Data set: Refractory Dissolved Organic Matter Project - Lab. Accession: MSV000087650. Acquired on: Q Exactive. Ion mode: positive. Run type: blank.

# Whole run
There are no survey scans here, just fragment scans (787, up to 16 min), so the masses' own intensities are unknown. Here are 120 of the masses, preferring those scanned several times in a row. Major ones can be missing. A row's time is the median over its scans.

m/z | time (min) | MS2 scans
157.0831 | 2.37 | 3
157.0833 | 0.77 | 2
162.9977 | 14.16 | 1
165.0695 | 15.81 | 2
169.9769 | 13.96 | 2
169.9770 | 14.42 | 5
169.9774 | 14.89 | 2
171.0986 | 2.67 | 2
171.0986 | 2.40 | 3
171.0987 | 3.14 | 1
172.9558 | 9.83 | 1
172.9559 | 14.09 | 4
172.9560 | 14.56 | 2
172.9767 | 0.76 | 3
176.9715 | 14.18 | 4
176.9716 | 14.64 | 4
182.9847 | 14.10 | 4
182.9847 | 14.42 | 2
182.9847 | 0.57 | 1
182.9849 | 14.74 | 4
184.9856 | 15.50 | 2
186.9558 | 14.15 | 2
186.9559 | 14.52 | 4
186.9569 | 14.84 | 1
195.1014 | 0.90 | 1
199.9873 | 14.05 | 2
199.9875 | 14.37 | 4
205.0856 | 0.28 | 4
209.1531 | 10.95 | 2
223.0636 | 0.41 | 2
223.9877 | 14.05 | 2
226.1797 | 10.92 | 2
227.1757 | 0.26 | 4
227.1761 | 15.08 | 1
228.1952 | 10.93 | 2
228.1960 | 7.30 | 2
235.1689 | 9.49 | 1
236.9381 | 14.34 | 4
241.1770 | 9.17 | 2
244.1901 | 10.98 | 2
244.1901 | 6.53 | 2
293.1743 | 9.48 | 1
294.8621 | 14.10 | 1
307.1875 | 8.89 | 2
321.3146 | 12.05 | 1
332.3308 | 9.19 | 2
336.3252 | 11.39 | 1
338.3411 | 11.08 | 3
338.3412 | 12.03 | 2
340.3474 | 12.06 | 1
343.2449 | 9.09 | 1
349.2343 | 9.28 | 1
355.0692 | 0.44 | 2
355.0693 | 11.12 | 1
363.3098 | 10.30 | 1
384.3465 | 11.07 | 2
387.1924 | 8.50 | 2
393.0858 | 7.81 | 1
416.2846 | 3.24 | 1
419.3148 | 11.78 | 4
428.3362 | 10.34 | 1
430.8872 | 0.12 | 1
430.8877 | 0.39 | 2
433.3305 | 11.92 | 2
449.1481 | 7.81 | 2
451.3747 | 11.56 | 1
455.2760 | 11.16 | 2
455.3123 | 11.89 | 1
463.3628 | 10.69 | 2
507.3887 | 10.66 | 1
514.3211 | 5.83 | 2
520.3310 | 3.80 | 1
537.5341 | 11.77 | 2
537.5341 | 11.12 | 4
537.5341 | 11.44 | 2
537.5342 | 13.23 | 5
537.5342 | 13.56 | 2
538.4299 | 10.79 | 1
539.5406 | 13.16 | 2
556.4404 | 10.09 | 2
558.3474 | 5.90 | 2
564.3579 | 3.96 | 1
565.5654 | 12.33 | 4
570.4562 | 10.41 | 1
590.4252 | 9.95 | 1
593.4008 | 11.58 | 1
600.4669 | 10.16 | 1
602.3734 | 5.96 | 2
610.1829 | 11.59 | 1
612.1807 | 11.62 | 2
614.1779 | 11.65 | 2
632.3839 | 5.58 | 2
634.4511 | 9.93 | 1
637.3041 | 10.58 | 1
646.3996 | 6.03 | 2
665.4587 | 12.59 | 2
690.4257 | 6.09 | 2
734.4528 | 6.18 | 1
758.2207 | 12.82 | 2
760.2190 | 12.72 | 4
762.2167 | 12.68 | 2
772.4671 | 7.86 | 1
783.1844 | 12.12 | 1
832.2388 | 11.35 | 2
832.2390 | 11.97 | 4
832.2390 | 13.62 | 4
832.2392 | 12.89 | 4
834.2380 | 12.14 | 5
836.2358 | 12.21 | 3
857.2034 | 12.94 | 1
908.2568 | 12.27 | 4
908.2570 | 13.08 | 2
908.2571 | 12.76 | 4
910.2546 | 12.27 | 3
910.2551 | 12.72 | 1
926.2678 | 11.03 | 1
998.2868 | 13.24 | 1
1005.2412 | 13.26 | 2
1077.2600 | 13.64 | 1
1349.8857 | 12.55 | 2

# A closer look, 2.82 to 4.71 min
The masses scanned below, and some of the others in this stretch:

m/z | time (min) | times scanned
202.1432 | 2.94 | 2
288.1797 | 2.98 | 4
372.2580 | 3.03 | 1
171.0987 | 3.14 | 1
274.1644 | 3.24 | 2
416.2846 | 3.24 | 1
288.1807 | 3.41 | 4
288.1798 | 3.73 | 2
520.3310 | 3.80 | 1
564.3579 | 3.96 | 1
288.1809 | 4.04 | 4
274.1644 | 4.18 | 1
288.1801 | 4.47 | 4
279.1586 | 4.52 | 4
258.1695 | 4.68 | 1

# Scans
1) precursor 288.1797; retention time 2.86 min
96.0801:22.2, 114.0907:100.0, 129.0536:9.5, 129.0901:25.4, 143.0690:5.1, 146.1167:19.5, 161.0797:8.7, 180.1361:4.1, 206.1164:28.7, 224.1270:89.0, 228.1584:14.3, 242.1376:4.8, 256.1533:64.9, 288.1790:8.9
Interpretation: C14H26NO5+; most likely C14H25NO5 as [M+H]+. No structure assigned.
Annotated peaks:
96.0801 C6H10N+ (C8H16O5 lost)
114.0907 C6H12NO+ (C8H14O4 lost)
129.0536 C6H9O3+ (C8H17NO2 lost)
129.0901 C7H13O2+ (C7H13NO3 lost)
143.0690 C7H11O3+ (C7H15NO2 lost)
146.1167 C7H16NO2+ (C7H10O3 lost)
161.0797 C7H13O4+ (C7H13NO lost)
206.1164 C12H16NO2+
224.1270 C12H18NO3+
228.1584 C12H22NO3+ (C2H4O2 lost)
242.1376 C12H20NO4+ (C2H6O lost)
256.1533 C13H22NO4+ (CH4O lost)
288.1790 C14H26NO5+ precursor
Candidates for C14H25NO5 [M+H]+, with the chance of each:
COC(=O)CCCCCNC(=O)CCCCCC(=O)O (in silico) 10%
COC(=O)CCCCCNC(=O)CCCCC(=O)OC (in silico) 5%
not listed 85%

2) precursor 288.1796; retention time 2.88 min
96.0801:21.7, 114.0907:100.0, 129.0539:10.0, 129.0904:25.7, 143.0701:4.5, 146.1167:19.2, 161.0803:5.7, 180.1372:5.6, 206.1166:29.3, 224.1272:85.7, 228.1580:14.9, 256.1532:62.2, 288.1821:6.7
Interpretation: C14H26NO5+; most likely C14H25NO5 as [M+H]+. No structure assigned. Class: Fatty Acyls.
Annotated peaks:
96.0801 C6H10N+ (C8H16O5 lost)
114.0907 C6H12NO+ (C8H14O4 lost)
129.0539 C6H9O3+ (C8H17NO2 lost)
129.0904 C7H13O2+ (C7H13NO3 lost)
143.0701 C7H11O3+ (C7H15NO2 lost)
146.1167 C7H16NO2+ (C7H10O3 lost)
161.0803 C7H13O4+ (C7H13NO lost)
180.1372 C11H18NO+ (C3H8O4 lost)
206.1166 C12H16NO2+
224.1272 C12H18NO3+
228.1580 C12H22NO3+ (C2H4O2 lost)
256.1532 C13H22NO4+ (CH4O lost)
288.1821 C14H26NO5+ precursor
Candidates for C14H25NO5 [M+H]+, with the chance of each:
COC(=O)CCCCCNC(=O)CCCCCC(=O)O (in silico) 10%
COC(=O)CCCCCNC(=O)CCCCC(=O)OC (in silico) 5%
not listed 85%

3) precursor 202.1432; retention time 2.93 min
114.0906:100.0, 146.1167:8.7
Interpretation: The ion is C10H20NO3+.
Annotated peaks:
114.0906 C6H12NO+ (C4H8O2 lost)
146.1167 C7H16NO2+ (C3H4O lost)

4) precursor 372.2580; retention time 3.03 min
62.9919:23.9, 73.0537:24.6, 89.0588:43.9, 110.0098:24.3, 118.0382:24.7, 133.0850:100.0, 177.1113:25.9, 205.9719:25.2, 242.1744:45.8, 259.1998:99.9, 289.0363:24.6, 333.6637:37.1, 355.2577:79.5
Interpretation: The ion is C16H38NO8+. This scan alone may not settle the call.

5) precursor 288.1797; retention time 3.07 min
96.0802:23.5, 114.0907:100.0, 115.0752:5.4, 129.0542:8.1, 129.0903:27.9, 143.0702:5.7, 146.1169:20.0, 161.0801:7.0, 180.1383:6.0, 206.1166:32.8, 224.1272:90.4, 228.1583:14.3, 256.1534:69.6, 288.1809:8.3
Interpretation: C14H26NO5+; most likely C14H25NO5 as [M+H]+. No structure assigned. Class: Fatty Acyls.
Annotated peaks:
96.0802 C6H10N+ (C8H16O5 lost)
114.0907 C6H12NO+ (C8H14O4 lost)
115.0752 C6H11O2+ (C8H15NO3 lost)
129.0542 C6H9O3+ (C8H17NO2 lost)
129.0903 C7H13O2+ (C7H13NO3 lost)
143.0702 C7H11O3+ (C7H15NO2 lost)
146.1169 C7H16NO2+ (C7H10O3 lost)
161.0801 C7H13O4+ (C7H13NO lost)
180.1383 C11H18NO+ (C3H8O4 lost)
206.1166 C12H16NO2+
224.1272 C12H18NO3+
228.1583 C12H22NO3+ (C2H4O2 lost)
256.1534 C13H22NO4+ (CH4O lost)
288.1809 C14H26NO5+ precursor
Candidates for C14H25NO5 [M+H]+, with the chance of each:
COC(=O)CCCCCNC(=O)CCCCCC(=O)O (in silico) 10%
COC(=O)CCCCCNC(=O)CCCCC(=O)OC (in silico) 5%
not listed 85%

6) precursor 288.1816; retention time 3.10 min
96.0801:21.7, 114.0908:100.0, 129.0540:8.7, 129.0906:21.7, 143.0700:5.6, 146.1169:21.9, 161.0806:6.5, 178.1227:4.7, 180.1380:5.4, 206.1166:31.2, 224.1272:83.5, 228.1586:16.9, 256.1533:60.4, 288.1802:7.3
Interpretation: C14H26NO5+; most likely C14H25NO5 as [M+H]+. No structure assigned.
Annotated peaks:
96.0801 C6H10N+ (C8H16O5 lost)
114.0908 C6H12NO+ (C8H14O4 lost)
129.0540 C6H9O3+ (C8H17NO2 lost)
129.0906 C7H13O2+ (C7H13NO3 lost)
143.0700 C7H11O3+ (C7H15NO2 lost)
146.1169 C7H16NO2+ (C7H10O3 lost)
161.0806 C7H13O4+ (C7H13NO lost)
178.1227 C11H16NO+
180.1380 C11H18NO+ (C3H8O4 lost)
206.1166 C12H16NO2+
224.1272 C12H18NO3+
228.1586 C12H22NO3+ (C2H4O2 lost)
256.1533 C13H22NO4+ (CH4O lost)
288.1802 C14H26NO5+ precursor
Candidates for C14H25NO5 [M+H]+, with the chance of each:
COC(=O)CCCCCNC(=O)CCCCCC(=O)O (in silico) 10%
COC(=O)CCCCCNC(=O)CCCCC(=O)OC (in silico) 5%
not listed 85%

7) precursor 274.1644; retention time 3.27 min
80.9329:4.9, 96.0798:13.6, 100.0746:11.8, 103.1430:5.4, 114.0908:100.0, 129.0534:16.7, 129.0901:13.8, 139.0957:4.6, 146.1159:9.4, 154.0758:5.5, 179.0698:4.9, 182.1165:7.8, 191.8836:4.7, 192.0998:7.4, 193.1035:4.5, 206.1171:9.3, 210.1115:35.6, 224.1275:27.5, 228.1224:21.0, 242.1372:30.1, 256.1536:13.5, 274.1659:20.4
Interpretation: Tentatively 6-[(6-methoxy-6-oxohexyl)amino]-6-oxohexanoic acid, COC(=O)CCCCCNC(=O)CCCCC(=O)O or a related isomer (C13H23NO5, [M+H]+). Class: Fatty Acyls.
Annotated peaks:
96.0798 C6H10N+ (C7H14O5 lost)
100.0746 C5H10NO+ (C8H14O4 lost)
114.0908 C6H12NO+ (C7H12O4 lost)
129.0534 C6H9O3+ (C7H15NO2 lost)
129.0901 C7H13O2+ (C6H11NO3 lost)
146.1159 C7H16NO2+ (C6H8O3 lost)
179.0698 C10H11O3+
182.1165 C10H16NO2+ (C3H8O3 lost)
206.1171 C12H16NO2+
210.1115 C11H16NO3+
224.1275 C12H18NO3+
228.1224 C11H18NO4+ (C2H6O lost)
242.1372 C12H20NO4+ (CH4O lost)
256.1536 C13H22NO4+ (H2O lost)
274.1659 C13H24NO5+ precursor
Candidates for C13H23NO5 [M+H]+, with the chance of each:
6-[(6-methoxy-6-oxohexyl)amino]-6-oxohexanoic acid, COC(=O)CCCCCNC(=O)CCCCC(=O)O 17%
O=C(O)CCCCCNC(=O)CCCCCC(=O)O (in silico) 4%
not listed 79%

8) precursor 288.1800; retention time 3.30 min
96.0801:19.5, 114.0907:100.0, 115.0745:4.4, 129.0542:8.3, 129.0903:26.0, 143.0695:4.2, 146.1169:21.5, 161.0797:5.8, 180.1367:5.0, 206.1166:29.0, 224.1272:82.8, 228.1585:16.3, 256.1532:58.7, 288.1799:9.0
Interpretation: C14H26NO5+; most likely C14H25NO5 as [M+H]+. No structure assigned. Class: Fatty Acyls.
Annotated peaks:
96.0801 C6H10N+ (C8H16O5 lost)
114.0907 C6H12NO+ (C8H14O4 lost)
115.0745 C6H11O2+ (C8H15NO3 lost)
129.0542 C6H9O3+ (C8H17NO2 lost)
129.0903 C7H13O2+ (C7H13NO3 lost)
143.0695 C7H11O3+ (C7H15NO2 lost)
146.1169 C7H16NO2+ (C7H10O3 lost)
161.0797 C7H13O4+ (C7H13NO lost)
180.1367 C11H18NO+ (C3H8O4 lost)
206.1166 C12H16NO2+
224.1272 C12H18NO3+
228.1585 C12H22NO3+ (C2H4O2 lost)
256.1532 C13H22NO4+ (CH4O lost)
288.1799 C14H26NO5+ precursor
Candidates for C14H25NO5 [M+H]+, with the chance of each:
COC(=O)CCCCCNC(=O)CCCCCC(=O)O (in silico) 10%
COC(=O)CCCCCNC(=O)CCCCC(=O)OC (in silico) 5%
not listed 85%

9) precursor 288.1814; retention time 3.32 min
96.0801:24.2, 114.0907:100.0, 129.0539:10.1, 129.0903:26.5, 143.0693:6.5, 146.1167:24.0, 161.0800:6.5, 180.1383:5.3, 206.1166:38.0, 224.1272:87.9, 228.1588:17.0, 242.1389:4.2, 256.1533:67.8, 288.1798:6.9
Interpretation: C14H26NO5+; most likely C14H25NO5 as [M+H]+. No structure assigned. Class: Fatty Acyls.
Annotated peaks:
96.0801 C6H10N+ (C8H16O5 lost)
114.0907 C6H12NO+ (C8H14O4 lost)
129.0539 C6H9O3+ (C8H17NO2 lost)
129.0903 C7H13O2+ (C7H13NO3 lost)
143.0693 C7H11O3+ (C7H15NO2 lost)
146.1167 C7H16NO2+ (C7H10O3 lost)
161.0800 C7H13O4+ (C7H13NO lost)
180.1383 C11H18NO+ (C3H8O4 lost)
206.1166 C12H16NO2+
224.1272 C12H18NO3+
228.1588 C12H22NO3+ (C2H4O2 lost)
256.1533 C13H22NO4+ (CH4O lost)
288.1798 C14H26NO5+ precursor
Candidates for C14H25NO5 [M+H]+, with the chance of each:
COC(=O)CCCCCNC(=O)CCCCCC(=O)O (in silico) 10%
COC(=O)CCCCCNC(=O)CCCCC(=O)OC (in silico) 5%
not listed 85%

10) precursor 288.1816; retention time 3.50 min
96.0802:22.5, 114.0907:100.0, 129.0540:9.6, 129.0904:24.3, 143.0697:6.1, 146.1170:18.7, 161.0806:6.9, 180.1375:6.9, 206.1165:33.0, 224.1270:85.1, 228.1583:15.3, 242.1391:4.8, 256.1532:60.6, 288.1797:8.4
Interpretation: C14H26NO5+; most likely C14H25NO5 as [M+H]+. No structure assigned.
Annotated peaks:
96.0802 C6H10N+ (C8H16O5 lost)
114.0907 C6H12NO+ (C8H14O4 lost)
129.0540 C6H9O3+ (C8H17NO2 lost)
129.0904 C7H13O2+ (C7H13NO3 lost)
143.0697 C7H11O3+ (C7H15NO2 lost)
146.1170 C7H16NO2+ (C7H10O3 lost)
161.0806 C7H13O4+ (C7H13NO lost)
180.1375 C11H18NO+ (C3H8O4 lost)
206.1165 C12H16NO2+
224.1270 C12H18NO3+
228.1583 C12H22NO3+ (C2H4O2 lost)
256.1532 C13H22NO4+ (CH4O lost)
288.1797 C14H26NO5+ precursor
Candidates for C14H25NO5 [M+H]+, with the chance of each:
COC(=O)CCCCCNC(=O)CCCCCC(=O)O (in silico) 10%
COC(=O)CCCCCNC(=O)CCCCC(=O)OC (in silico) 5%
not listed 85%

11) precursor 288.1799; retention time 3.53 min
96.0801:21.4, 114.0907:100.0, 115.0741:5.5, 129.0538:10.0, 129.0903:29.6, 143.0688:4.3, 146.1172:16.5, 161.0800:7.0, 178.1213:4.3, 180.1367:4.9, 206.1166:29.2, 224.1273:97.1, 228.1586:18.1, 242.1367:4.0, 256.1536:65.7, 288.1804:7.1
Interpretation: C14H26NO5+; most likely C14H25NO5 as [M+H]+. No structure assigned.
Annotated peaks:
96.0801 C6H10N+ (C8H16O5 lost)
114.0907 C6H12NO+ (C8H14O4 lost)
115.0741 C6H11O2+ (C8H15NO3 lost)
129.0538 C6H9O3+ (C8H17NO2 lost)
129.0903 C7H13O2+ (C7H13NO3 lost)
143.0688 C7H11O3+ (C7H15NO2 lost)
146.1172 C7H16NO2+ (C7H10O3 lost)
161.0800 C7H13O4+ (C7H13NO lost)
178.1213 C11H16NO+
180.1367 C11H18NO+ (C3H8O4 lost)
206.1166 C12H16NO2+
224.1273 C12H18NO3+
228.1586 C12H22NO3+ (C2H4O2 lost)
242.1367 C12H20NO4+ (C2H6O lost)
256.1536 C13H22NO4+ (CH4O lost)
288.1804 C14H26NO5+ precursor
Candidates for C14H25NO5 [M+H]+, with the chance of each:
COC(=O)CCCCCNC(=O)CCCCCC(=O)O (in silico) 10%
COC(=O)CCCCCNC(=O)CCCCC(=O)OC (in silico) 5%
not listed 85%

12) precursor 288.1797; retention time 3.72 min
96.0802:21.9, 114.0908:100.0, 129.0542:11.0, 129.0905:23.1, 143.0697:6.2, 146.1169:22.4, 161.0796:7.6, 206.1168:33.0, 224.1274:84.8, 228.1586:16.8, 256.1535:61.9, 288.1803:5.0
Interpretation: C14H26NO5+; most likely C14H25NO5 as [M+H]+. No structure assigned.
Annotated peaks:
96.0802 C6H10N+ (C8H16O5 lost)
114.0908 C6H12NO+ (C8H14O4 lost)
129.0542 C6H9O3+ (C8H17NO2 lost)
129.0905 C7H13O2+ (C7H13NO3 lost)
143.0697 C7H11O3+ (C7H15NO2 lost)
146.1169 C7H16NO2+ (C7H10O3 lost)
161.0796 C7H13O4+ (C7H13NO lost)
206.1168 C12H16NO2+
224.1274 C12H18NO3+
228.1586 C12H22NO3+ (C2H4O2 lost)
256.1535 C13H22NO4+ (CH4O lost)
288.1803 C14H26NO5+ precursor
Candidates for C14H25NO5 [M+H]+, with the chance of each:
COC(=O)CCCCCNC(=O)CCCCCC(=O)O (in silico) 10%
COC(=O)CCCCCNC(=O)CCCCC(=O)OC (in silico) 5%
not listed 85%

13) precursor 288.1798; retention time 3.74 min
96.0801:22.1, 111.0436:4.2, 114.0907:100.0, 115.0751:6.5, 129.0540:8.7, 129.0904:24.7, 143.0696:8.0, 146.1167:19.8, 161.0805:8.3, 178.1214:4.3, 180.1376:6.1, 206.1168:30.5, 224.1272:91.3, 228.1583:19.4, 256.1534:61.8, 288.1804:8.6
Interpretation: C14H26NO5+; most likely C14H25NO5 as [M+H]+. No structure assigned.
Annotated peaks:
96.0801 C6H10N+ (C8H16O5 lost)
111.0436 C6H7O2+ (C8H19NO3 lost)
114.0907 C6H12NO+ (C8H14O4 lost)
115.0751 C6H11O2+ (C8H15NO3 lost)
129.0540 C6H9O3+ (C8H17NO2 lost)
129.0904 C7H13O2+ (C7H13NO3 lost)
143.0696 C7H11O3+ (C7H15NO2 lost)
146.1167 C7H16NO2+ (C7H10O3 lost)
161.0805 C7H13O4+ (C7H13NO lost)
178.1214 C11H16NO+
180.1376 C11H18NO+ (C3H8O4 lost)
206.1168 C12H16NO2+
224.1272 C12H18NO3+
228.1583 C12H22NO3+ (C2H4O2 lost)
256.1534 C13H22NO4+ (CH4O lost)
288.1804 C14H26NO5+ precursor
Candidates for C14H25NO5 [M+H]+, with the chance of each:
COC(=O)CCCCCNC(=O)CCCCCC(=O)O (in silico) 10%
COC(=O)CCCCCNC(=O)CCCCC(=O)OC (in silico) 5%
not listed 85%

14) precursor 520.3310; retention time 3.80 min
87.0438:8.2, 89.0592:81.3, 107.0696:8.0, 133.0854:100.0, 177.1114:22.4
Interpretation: Best structure, with high confidence: undecaethylene glycol, OCCOCCOCCOCCOCCOCCOCCOCCOCCOCCOCCO (C22H46O12, [M+NH4]+).
Annotated peaks:
87.0438 C4H7O2+
89.0592 C4H9O2+ (*CCOCCO)
107.0696 C4H11O3+ (*OCCOCCO)
133.0854 C6H13O3+ (*CCOCCOCCO)
177.1114 C8H17O4+ (*CCOCCOCCOCCO)
Candidates for C22H46O12 [M+NH4]+, with the chance of each:
undecaethylene glycol, OCCOCCOCCOCCOCCOCCOCCOCCOCCOCCOCCO 93%
not listed 7%

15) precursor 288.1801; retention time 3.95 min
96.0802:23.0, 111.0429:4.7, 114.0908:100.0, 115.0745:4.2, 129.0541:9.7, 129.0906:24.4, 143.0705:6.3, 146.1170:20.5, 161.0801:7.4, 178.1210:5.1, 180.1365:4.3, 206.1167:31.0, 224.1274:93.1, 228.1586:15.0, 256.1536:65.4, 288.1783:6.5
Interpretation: C14H26NO5+; most likely C14H25NO5 as [M+H]+. No structure assigned.
Annotated peaks:
96.0802 C6H10N+ (C8H16O5 lost)
111.0429 C6H7O2+ (C8H19NO3 lost)
114.0908 C6H12NO+ (C8H14O4 lost)
115.0745 C6H11O2+ (C8H15NO3 lost)
129.0541 C6H9O3+ (C8H17NO2 lost)
129.0906 C7H13O2+ (C7H13NO3 lost)
143.0705 C7H11O3+ (C7H15NO2 lost)
146.1170 C7H16NO2+ (C7H10O3 lost)
161.0801 C7H13O4+ (C7H13NO lost)
178.1210 C11H16NO+
206.1167 C12H16NO2+
224.1274 C12H18NO3+
228.1586 C12H22NO3+ (C2H4O2 lost)
256.1536 C13H22NO4+ (CH4O lost)
288.1783 C14H26NO5+ precursor
Candidates for C14H25NO5 [M+H]+, with the chance of each:
COC(=O)CCCCCNC(=O)CCCCCC(=O)O (in silico) 10%
COC(=O)CCCCCNC(=O)CCCCC(=O)OC (in silico) 5%
not listed 85%

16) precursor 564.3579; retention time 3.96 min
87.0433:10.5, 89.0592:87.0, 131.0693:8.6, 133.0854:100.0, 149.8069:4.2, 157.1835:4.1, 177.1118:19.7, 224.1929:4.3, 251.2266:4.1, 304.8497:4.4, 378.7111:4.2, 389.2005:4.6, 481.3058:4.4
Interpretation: Best structure, with high confidence: dodecaethylene glycol, OCCOCCOCCOCCOCCOCCOCCOCCOCCOCCOCCOCCO (C24H50O13, [M+NH4]+).
Annotated peaks:
87.0433 C4H7O2+
89.0592 C4H9O2+ (*CCOCCO)
131.0693 C6H11O3+
133.0854 C6H13O3+ (*CCOCCOCCO)
177.1118 C8H17O4+ (*CCOCCOCCOCCO)
389.2005 C15H33O11+ (C9H21NO2 lost)
Candidates for C24H50O13 [M+NH4]+, with the chance of each:
dodecaethylene glycol, OCCOCCOCCOCCOCCOCCOCCOCCOCCOCCOCCOCCO 95%
not listed 5%

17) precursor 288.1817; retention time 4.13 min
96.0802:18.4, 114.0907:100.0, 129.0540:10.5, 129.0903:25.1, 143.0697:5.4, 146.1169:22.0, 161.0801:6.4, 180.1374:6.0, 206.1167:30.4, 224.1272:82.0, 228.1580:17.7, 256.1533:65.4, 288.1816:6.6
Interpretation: C14H26NO5+; most likely C14H25NO5 as [M+H]+. No structure assigned. Class: Fatty Acyls.
Annotated peaks:
96.0802 C6H10N+ (C8H16O5 lost)
114.0907 C6H12NO+ (C8H14O4 lost)
129.0540 C6H9O3+ (C8H17NO2 lost)
129.0903 C7H13O2+ (C7H13NO3 lost)
143.0697 C7H11O3+ (C7H15NO2 lost)
146.1169 C7H16NO2+ (C7H10O3 lost)
161.0801 C7H13O4+ (C7H13NO lost)
180.1374 C11H18NO+ (C3H8O4 lost)
206.1167 C12H16NO2+
224.1272 C12H18NO3+
228.1580 C12H22NO3+ (C2H4O2 lost)
256.1533 C13H22NO4+ (CH4O lost)
288.1816 C14H26NO5+ precursor
Candidates for C14H25NO5 [M+H]+, with the chance of each:
COC(=O)CCCCCNC(=O)CCCCCC(=O)O (in silico) 10%
COC(=O)CCCCCNC(=O)CCCCC(=O)OC (in silico) 5%
not listed 85%

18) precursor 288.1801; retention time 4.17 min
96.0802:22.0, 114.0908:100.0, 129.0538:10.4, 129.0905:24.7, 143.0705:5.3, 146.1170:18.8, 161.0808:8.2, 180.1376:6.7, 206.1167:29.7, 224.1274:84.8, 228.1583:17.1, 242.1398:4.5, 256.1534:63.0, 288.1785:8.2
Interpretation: C14H26NO5+; most likely C14H25NO5 as [M+H]+. No structure assigned.
Annotated peaks:
96.0802 C6H10N+ (C8H16O5 lost)
114.0908 C6H12NO+ (C8H14O4 lost)
129.0538 C6H9O3+ (C8H17NO2 lost)
129.0905 C7H13O2+ (C7H13NO3 lost)
143.0705 C7H11O3+ (C7H15NO2 lost)
146.1170 C7H16NO2+ (C7H10O3 lost)
161.0808 C7H13O4+ (C7H13NO lost)
180.1376 C11H18NO+ (C3H8O4 lost)
206.1167 C12H16NO2+
224.1274 C12H18NO3+
228.1583 C12H22NO3+ (C2H4O2 lost)
256.1534 C13H22NO4+ (CH4O lost)
288.1785 C14H26NO5+ precursor
Candidates for C14H25NO5 [M+H]+, with the chance of each:
COC(=O)CCCCCNC(=O)CCCCCC(=O)O (in silico) 10%
COC(=O)CCCCCNC(=O)CCCCC(=O)OC (in silico) 5%
not listed 85%

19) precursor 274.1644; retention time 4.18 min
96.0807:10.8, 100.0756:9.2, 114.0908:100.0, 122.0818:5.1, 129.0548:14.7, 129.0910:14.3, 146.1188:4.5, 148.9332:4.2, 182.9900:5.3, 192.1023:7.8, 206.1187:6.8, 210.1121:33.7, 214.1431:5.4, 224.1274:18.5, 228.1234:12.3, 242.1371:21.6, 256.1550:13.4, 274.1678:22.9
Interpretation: Tentatively 6-[(6-methoxy-6-oxohexyl)amino]-6-oxohexanoic acid, COC(=O)CCCCCNC(=O)CCCCC(=O)O or a related isomer (C13H23NO5, [M+H]+).
Annotated peaks:
96.0807 C6H10N+ (C7H14O5 lost)
100.0756 C5H10NO+ (C8H14O4 lost)
114.0908 C6H12NO+ (C7H12O4 lost)
129.0548 C6H9O3+ (C7H15NO2 lost)
129.0910 C7H13O2+ (C6H11NO3 lost)
210.1121 C11H16NO3+
214.1431 C11H20NO3+ (C2H4O2 lost)
224.1274 C12H18NO3+
242.1371 C12H20NO4+ (CH4O lost)
Candidates for C13H23NO5 [M+H]+, with the chance of each:
6-[(6-methoxy-6-oxohexyl)amino]-6-oxohexanoic acid, COC(=O)CCCCCNC(=O)CCCCC(=O)O 17%
O=C(O)CCCCCNC(=O)CCCCCC(=O)O (in silico) 4%
not listed 79%

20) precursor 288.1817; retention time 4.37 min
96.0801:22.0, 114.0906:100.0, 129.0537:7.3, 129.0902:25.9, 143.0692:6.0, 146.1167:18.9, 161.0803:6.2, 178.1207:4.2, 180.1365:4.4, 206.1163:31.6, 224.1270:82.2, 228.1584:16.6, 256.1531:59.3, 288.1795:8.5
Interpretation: C14H26NO5+; most likely C14H25NO5 as [M+H]+. No structure assigned. Class: Fatty Acyls.
Annotated peaks:
96.0801 C6H10N+ (C8H16O5 lost)
114.0906 C6H12NO+ (C8H14O4 lost)
129.0537 C6H9O3+ (C8H17NO2 lost)
129.0902 C7H13O2+ (C7H13NO3 lost)
143.0692 C7H11O3+ (C7H15NO2 lost)
146.1167 C7H16NO2+ (C7H10O3 lost)
161.0803 C7H13O4+ (C7H13NO lost)
180.1365 C11H18NO+ (C3H8O4 lost)
206.1163 C12H16NO2+
224.1270 C12H18NO3+
228.1584 C12H22NO3+ (C2H4O2 lost)
256.1531 C13H22NO4+ (CH4O lost)
288.1795 C14H26NO5+ precursor
Candidates for C14H25NO5 [M+H]+, with the chance of each:
COC(=O)CCCCCNC(=O)CCCCCC(=O)O (in silico) 10%
COC(=O)CCCCCNC(=O)CCCCC(=O)OC (in silico) 5%
not listed 85%

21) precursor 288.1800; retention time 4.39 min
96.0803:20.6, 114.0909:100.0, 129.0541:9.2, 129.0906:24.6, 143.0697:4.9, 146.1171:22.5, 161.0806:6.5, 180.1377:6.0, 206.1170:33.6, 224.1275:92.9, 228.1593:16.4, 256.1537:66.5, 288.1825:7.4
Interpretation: C14H26NO5+; most likely C14H25NO5 as [M+H]+. No structure assigned. Class: Fatty Acyls.
Annotated peaks:
96.0803 C6H10N+ (C8H16O5 lost)
114.0909 C6H12NO+ (C8H14O4 lost)
129.0541 C6H9O3+ (C8H17NO2 lost)
129.0906 C7H13O2+ (C7H13NO3 lost)
143.0697 C7H11O3+ (C7H15NO2 lost)
146.1171 C7H16NO2+ (C7H10O3 lost)
161.0806 C7H13O4+ (C7H13NO lost)
180.1377 C11H18NO+ (C3H8O4 lost)
206.1170 C12H16NO2+
224.1275 C12H18NO3+
228.1593 C12H22NO3+ (C2H4O2 lost)
256.1537 C13H22NO4+ (CH4O lost)
288.1825 C14H26NO5+ precursor
Candidates for C14H25NO5 [M+H]+, with the chance of each:
COC(=O)CCCCCNC(=O)CCCCCC(=O)O (in silico) 10%
COC(=O)CCCCCNC(=O)CCCCC(=O)OC (in silico) 5%
not listed 85%

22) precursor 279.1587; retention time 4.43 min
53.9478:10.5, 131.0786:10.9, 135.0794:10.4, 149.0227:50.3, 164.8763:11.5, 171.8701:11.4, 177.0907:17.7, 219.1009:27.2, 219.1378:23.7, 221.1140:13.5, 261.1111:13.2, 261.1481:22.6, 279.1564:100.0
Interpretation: The ion is C16H23O4+.
Annotated peaks:
135.0794 C9H11O+ (C7H12O3 lost)
149.0227 C8H5O3+ (C8H18O lost)
177.0907 C11H13O2+ (C5H10O2 lost)
219.1009 C13H15O3+ (C3H8O lost)
219.1378 C14H19O2+ (C2H4O2 lost)
261.1481 C16H21O3+ (H2O lost)
279.1564 C16H23O4+ precursor
Candidates for C16H22O4 [M+H]+, with the chance of each:
Octyl hydrogen phthalate, CCCCCCCCOC(=O)c1ccccc1C(=O)O 4%
Diisobutyl phthalate, CC(C)COC(=O)c1ccccc1C(=O)OCC(C)C 4%
MEHP, CCCCC(CC)COC(=O)c1ccccc1C(=O)O 4%
2-Methyl butyl propyl phthalate, CCCOC(=O)c1ccccc1C(=O)OCC(C)CC 3%
not listed 85%

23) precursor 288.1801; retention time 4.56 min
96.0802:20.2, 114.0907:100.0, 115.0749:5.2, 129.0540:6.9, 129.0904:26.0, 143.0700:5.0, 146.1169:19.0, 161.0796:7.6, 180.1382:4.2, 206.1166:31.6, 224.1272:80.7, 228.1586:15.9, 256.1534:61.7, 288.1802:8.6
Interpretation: C14H26NO5+; most likely C14H25NO5 as [M+H]+. No structure assigned.
Annotated peaks:
96.0802 C6H10N+ (C8H16O5 lost)
114.0907 C6H12NO+ (C8H14O4 lost)
115.0749 C6H11O2+ (C8H15NO3 lost)
129.0540 C6H9O3+ (C8H17NO2 lost)
129.0904 C7H13O2+ (C7H13NO3 lost)
143.0700 C7H11O3+ (C7H15NO2 lost)
146.1169 C7H16NO2+ (C7H10O3 lost)
161.0796 C7H13O4+ (C7H13NO lost)
180.1382 C11H18NO+ (C3H8O4 lost)
206.1166 C12H16NO2+
224.1272 C12H18NO3+
228.1586 C12H22NO3+ (C2H4O2 lost)
256.1534 C13H22NO4+ (CH4O lost)
288.1802 C14H26NO5+ precursor
Candidates for C14H25NO5 [M+H]+, with the chance of each:
COC(=O)CCCCCNC(=O)CCCCCC(=O)O (in silico) 10%
COC(=O)CCCCCNC(=O)CCCCC(=O)OC (in silico) 5%
not listed 85%

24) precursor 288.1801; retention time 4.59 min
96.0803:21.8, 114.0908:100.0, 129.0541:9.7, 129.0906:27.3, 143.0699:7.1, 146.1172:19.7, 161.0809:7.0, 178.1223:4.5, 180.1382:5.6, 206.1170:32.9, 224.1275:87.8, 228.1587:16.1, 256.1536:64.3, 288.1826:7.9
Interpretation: C14H26NO5+; most likely C14H25NO5 as [M+H]+. No structure assigned. Class: Fatty Acyls.
Annotated peaks:
96.0803 C6H10N+ (C8H16O5 lost)
114.0908 C6H12NO+ (C8H14O4 lost)
129.0541 C6H9O3+ (C8H17NO2 lost)
129.0906 C7H13O2+ (C7H13NO3 lost)
143.0699 C7H11O3+ (C7H15NO2 lost)
146.1172 C7H16NO2+ (C7H10O3 lost)
161.0809 C7H13O4+ (C7H13NO lost)
178.1223 C11H16NO+
180.1382 C11H18NO+ (C3H8O4 lost)
206.1170 C12H16NO2+
224.1275 C12H18NO3+
228.1587 C12H22NO3+ (C2H4O2 lost)
256.1536 C13H22NO4+ (CH4O lost)
288.1826 C14H26NO5+ precursor
Candidates for C14H25NO5 [M+H]+, with the chance of each:
COC(=O)CCCCCNC(=O)CCCCCC(=O)O (in silico) 10%
COC(=O)CCCCCNC(=O)CCCCC(=O)OC (in silico) 5%
not listed 85%

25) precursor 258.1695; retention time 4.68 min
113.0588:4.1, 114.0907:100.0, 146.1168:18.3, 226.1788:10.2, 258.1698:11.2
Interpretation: The ion is C13H24NO4+.
Annotated peaks:
113.0588 C6H9O2+ (C7H15NO2 lost)
114.0907 C6H12NO+ (C7H12O3 lost)
146.1168 C7H16NO2+ (C6H8O2 lost)
258.1698 C13H24NO4+ precursor

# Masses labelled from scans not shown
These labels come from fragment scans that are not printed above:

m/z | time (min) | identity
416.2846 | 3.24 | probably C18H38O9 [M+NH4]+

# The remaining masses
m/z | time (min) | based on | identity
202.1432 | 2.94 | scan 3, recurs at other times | C10H20NO3+ (perhaps background, or a peak's tail)
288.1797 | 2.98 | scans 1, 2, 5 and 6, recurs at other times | probably C14H25NO5 [M+H]+ (perhaps background, or a peak's tail)
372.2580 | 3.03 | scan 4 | probably C16H38NO8+
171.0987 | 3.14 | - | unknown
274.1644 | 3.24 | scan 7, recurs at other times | tentatively 6-[(6-methoxy-6-oxohexyl)amino]-6-oxohexanoic acid or an isomer, C13H23NO5 [M+H]+, usually a lab contaminant (perhaps background, or a peak's tail)
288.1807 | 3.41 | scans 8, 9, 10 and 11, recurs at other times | probably C14H25NO5 [M+H]+ (perhaps background, or a peak's tail)
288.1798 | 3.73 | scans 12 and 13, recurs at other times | probably C14H25NO5 [M+H]+ (perhaps background, or a peak's tail)
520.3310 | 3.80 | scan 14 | undecaethylene glycol, C22H46O12 [M+NH4]+, usually a lab contaminant
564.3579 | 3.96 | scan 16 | dodecaethylene glycol, C24H50O13 [M+NH4]+, usually a lab contaminant
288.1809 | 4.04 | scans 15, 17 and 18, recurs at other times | probably C14H25NO5 [M+H]+ (perhaps background, or a peak's tail)
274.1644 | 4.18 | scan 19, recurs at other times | tentatively 6-[(6-methoxy-6-oxohexyl)amino]-6-oxohexanoic acid or an isomer, C13H23NO5 [M+H]+, usually a lab contaminant (perhaps background, or a peak's tail)
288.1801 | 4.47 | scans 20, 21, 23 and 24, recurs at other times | probably C14H25NO5 [M+H]+ (perhaps background, or a peak's tail)
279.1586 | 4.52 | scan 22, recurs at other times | C16H23O4+ (perhaps background, or a peak's tail)
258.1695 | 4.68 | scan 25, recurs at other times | C13H24NO4+ (perhaps background, or a peak's tail)